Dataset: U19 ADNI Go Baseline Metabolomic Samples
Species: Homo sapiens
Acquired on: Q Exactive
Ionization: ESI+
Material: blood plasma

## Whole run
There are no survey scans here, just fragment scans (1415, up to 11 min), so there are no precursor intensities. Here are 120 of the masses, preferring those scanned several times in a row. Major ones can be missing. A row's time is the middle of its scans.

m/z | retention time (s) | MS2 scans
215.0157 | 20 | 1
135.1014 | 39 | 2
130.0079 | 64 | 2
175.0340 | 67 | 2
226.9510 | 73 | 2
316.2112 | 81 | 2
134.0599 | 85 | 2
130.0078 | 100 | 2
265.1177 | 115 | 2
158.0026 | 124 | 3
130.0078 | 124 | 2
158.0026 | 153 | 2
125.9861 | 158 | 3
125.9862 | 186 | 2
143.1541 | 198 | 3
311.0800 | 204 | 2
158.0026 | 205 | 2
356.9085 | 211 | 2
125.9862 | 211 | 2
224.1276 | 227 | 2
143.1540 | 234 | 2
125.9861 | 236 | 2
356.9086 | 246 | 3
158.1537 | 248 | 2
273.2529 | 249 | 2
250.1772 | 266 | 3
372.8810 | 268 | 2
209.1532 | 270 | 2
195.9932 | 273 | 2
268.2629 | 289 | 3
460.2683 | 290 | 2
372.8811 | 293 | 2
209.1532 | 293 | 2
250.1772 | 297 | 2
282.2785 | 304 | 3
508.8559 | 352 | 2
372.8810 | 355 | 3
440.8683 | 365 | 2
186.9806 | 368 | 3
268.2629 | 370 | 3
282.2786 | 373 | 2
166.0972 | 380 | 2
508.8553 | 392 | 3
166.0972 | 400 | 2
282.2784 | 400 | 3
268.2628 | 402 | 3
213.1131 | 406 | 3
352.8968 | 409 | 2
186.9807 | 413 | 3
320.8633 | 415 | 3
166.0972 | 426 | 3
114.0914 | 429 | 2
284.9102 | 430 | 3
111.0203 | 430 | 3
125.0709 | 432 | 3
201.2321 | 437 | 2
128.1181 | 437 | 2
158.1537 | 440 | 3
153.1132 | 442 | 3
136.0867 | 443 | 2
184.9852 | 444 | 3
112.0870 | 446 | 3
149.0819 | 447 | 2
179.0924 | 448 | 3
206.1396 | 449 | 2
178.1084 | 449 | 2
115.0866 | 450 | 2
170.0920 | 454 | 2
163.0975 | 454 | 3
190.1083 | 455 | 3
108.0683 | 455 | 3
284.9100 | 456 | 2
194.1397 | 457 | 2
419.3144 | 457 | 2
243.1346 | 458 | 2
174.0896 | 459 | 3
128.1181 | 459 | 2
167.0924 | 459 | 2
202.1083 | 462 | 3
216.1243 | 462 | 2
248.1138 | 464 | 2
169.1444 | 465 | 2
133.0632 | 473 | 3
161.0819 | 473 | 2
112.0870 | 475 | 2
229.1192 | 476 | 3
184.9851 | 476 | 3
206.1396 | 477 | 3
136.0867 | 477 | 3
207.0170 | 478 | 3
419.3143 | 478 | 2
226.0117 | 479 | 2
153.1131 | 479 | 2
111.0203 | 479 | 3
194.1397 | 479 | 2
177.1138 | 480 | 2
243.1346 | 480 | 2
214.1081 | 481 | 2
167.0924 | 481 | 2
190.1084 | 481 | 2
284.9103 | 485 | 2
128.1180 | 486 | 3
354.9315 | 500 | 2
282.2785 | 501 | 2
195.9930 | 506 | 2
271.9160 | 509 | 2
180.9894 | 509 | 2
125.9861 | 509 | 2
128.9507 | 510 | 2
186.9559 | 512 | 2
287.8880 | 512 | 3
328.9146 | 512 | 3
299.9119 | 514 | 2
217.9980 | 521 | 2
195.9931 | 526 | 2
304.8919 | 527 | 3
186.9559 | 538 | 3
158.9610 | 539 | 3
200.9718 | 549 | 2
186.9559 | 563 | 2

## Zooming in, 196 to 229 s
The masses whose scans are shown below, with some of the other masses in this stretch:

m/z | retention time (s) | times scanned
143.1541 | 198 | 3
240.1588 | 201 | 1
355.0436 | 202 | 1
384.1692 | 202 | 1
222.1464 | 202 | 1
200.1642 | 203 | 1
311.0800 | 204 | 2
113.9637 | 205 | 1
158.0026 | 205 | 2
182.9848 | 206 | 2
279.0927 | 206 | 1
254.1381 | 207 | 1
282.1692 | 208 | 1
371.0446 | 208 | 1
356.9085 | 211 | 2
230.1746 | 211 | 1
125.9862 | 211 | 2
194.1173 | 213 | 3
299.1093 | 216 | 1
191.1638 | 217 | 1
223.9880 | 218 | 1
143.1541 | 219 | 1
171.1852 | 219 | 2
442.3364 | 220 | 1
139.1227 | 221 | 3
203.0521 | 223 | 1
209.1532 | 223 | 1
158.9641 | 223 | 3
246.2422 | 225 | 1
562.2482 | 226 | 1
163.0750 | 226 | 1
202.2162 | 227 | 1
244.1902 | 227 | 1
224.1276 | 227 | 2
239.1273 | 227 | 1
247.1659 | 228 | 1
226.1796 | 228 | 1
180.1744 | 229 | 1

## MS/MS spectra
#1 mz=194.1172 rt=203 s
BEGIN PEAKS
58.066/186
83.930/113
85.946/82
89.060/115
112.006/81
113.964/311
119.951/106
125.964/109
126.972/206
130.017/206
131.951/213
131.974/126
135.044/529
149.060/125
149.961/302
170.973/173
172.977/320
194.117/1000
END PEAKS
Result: Ion formula C11H16NO2+; adduct and structure open. This scan alone may not settle the call. Much of the strong signal is not assigned to this ion.

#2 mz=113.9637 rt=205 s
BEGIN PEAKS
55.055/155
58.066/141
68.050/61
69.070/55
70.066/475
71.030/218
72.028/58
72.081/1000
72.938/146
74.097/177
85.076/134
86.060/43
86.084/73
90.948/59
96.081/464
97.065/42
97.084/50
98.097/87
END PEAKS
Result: Unassigned.

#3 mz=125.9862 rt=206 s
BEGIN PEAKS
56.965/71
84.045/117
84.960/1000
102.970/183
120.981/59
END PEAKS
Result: Reads as calcium adduct ion (CaC3H4NO2+).

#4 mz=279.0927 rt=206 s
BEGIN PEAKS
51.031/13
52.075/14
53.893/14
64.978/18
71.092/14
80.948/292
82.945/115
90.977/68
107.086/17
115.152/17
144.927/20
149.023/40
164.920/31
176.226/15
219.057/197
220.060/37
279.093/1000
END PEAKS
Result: Ion formula C18H16OP+; adduct and structure open. This scan alone may not settle the call.

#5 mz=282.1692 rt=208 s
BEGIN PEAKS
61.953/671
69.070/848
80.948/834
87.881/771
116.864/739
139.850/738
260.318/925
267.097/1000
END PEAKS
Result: Tentative composition C15H24NO4+. This scan alone may not settle the call.

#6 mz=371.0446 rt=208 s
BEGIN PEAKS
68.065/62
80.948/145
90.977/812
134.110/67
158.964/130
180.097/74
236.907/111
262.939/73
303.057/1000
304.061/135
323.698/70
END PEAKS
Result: Reads as inorganic or metal-containing ion. This scan alone may not settle the call.

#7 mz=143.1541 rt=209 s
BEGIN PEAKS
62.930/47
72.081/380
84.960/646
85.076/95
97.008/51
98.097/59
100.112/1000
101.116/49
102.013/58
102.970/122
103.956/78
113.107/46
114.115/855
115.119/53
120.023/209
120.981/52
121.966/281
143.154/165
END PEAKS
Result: C8H19N2+; most likely C8H18N2 as [M+H]+. No structure assigned.
Peaks: 72.081: C4H10N+ loss of C4H9N; 85.076: C4H9N2+ loss of C4H10; 98.097: C6H12N+ loss of C2H7N; 100.112: C6H14N+ loss of C2H5N; 113.107: C6H13N2+ loss of C2H6; 143.154: C8H19N2+ precursor

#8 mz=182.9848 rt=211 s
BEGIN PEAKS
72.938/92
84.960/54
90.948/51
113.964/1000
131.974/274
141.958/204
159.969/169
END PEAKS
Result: Reads as inorganic or metal-containing ion.

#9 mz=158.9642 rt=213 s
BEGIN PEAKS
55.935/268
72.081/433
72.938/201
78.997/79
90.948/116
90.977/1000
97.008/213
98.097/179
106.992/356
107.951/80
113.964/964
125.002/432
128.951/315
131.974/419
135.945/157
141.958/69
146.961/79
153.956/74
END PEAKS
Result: Reads as salt cluster ion. This scan alone may not settle the call.

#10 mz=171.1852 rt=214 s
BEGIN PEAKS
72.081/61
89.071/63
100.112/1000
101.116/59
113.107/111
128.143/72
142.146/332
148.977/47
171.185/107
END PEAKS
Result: C10H23N2+; most likely C10H22N2 as [M+H]+. No structure assigned.
Peaks: 72.081: C4H10N+ loss of C6H13N; 100.112: C6H14N+ loss of C4H9N; 113.107: C6H13N2+ loss of C4H10; 128.143: C8H18N+ loss of C2H5N; 171.185: C10H23N2+ precursor
Ranked candidates for C10H22N2 [M+H]+: N,N,N',N'-tetraethylethene-1,2-diamine, CCN(C=CN(CC)CC)CC 17%; not listed 83%

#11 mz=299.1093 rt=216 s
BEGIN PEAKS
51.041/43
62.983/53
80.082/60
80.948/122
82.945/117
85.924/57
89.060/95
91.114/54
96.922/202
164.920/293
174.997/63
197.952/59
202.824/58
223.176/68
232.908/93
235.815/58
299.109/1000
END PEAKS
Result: Ion formula C12H20NaO7+; adduct and structure open. Another ion of the same compound would help confirm this.

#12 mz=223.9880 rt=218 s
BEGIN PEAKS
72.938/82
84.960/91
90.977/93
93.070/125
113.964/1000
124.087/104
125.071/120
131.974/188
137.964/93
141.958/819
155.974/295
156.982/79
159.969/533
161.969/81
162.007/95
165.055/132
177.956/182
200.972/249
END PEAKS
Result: Reads as inorganic or metal-containing ion.

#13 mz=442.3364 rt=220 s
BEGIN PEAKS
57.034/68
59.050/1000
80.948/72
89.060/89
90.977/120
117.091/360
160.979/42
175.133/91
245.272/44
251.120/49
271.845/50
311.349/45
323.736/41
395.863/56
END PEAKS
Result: [M+NH4]+ of C21H44O8; best candidate, uncertain: PPG (7), CC(O)COC(C)COC(C)COC(C)COC(C)COC(C)COC(C)CO. This scan alone may not settle the call.
Peaks: 57.034: C3H5O+; 59.050: C3H7O+; 89.060: C4H9O2+; 117.091: C6H13O2+; 175.133: C9H19O3+
Ranked candidates for C21H44O8 [M+NH4]+: PPG (7), CC(O)COC(C)COC(C)COC(C)COC(C)COC(C)COC(C)CO 66%; not listed 34%

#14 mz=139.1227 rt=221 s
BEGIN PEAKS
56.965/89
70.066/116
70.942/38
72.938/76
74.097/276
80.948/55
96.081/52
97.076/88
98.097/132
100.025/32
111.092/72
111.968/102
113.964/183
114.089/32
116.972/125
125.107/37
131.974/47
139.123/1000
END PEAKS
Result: Tentative composition C8H15N2+. The call may need more than this one scan.

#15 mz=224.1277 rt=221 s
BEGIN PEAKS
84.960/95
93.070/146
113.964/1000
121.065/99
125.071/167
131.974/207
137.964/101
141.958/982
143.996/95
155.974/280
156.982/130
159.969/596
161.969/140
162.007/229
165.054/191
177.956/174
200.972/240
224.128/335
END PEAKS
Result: Tentative composition C12H18NO3+. The call may need more than this one scan. Much of the strong signal is not assigned to this ion.

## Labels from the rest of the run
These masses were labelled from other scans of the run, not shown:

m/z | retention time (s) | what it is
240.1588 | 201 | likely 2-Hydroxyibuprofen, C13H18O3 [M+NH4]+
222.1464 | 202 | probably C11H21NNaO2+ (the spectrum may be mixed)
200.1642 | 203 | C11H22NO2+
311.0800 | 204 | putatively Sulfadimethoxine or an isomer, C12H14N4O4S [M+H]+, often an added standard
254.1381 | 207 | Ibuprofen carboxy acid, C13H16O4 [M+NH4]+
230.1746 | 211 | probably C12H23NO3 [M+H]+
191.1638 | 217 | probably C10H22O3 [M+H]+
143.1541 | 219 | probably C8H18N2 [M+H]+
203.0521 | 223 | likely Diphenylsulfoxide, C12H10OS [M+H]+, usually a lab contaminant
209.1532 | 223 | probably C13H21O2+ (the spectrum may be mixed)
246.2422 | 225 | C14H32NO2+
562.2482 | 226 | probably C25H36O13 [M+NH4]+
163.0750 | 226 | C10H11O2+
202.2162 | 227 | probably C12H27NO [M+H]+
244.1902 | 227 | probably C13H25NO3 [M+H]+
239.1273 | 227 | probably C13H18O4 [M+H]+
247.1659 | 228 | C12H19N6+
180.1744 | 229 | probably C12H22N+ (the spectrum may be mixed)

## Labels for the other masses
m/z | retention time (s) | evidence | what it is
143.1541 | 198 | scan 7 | probably C8H18N2 [M+H]+
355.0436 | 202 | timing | probably [M+2Na-H]+ of the molecule that gives 311.0800 (putatively Sulfadimethoxine or an isomer), often an added standard
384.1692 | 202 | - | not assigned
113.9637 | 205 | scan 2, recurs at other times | not assigned (perhaps background, or a peak's tail)
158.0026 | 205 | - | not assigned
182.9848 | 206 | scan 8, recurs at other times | probably an inorganic or metal-containing ion (perhaps background, or a peak's tail)
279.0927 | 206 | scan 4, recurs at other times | probably C18H16OP+ (perhaps background, or a peak's tail)
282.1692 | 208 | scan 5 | tentatively C15H24NO4+
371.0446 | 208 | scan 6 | probably an inorganic or metal-containing ion
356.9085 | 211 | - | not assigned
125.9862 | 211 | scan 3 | probably a calcium adduct ion
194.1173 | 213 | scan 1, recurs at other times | probably C11H16NO2+ (the spectrum may be mixed) (perhaps background, or a peak's tail)
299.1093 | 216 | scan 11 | probably C12H20NaO7+
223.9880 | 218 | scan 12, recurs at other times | probably an inorganic or metal-containing ion (perhaps background, or a peak's tail)
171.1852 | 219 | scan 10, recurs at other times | probably C10H22N2 [M+H]+ (perhaps background, or a peak's tail)
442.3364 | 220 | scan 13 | tentatively PPG (7), C21H44O8 [M+NH4]+, usually a lab contaminant
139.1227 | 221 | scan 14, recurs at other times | tentatively C8H15N2+ (perhaps background, or a peak's tail)
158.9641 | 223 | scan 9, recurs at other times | probably a salt cluster ion (perhaps background, or a peak's tail)
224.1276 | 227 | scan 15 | tentatively C12H18NO3+ (the spectrum may be mixed)
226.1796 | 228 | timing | probably [M+H-H2O]+ of the molecule that gives 244.1902 (C13H25NO3)

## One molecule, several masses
- At 204 s, 2 masses probably come from one molecule, putatively Sulfadimethoxine or an isomer (C12H14N4O4S), often an added standard: 311.0800 [M+H]+ and 355.0436 [M+2Na-H]+.
- At 227 s, 2 masses probably come from one molecule, C13H25NO3: 244.1902 [M+H]+ and 226.1796 [M+H-H2O]+.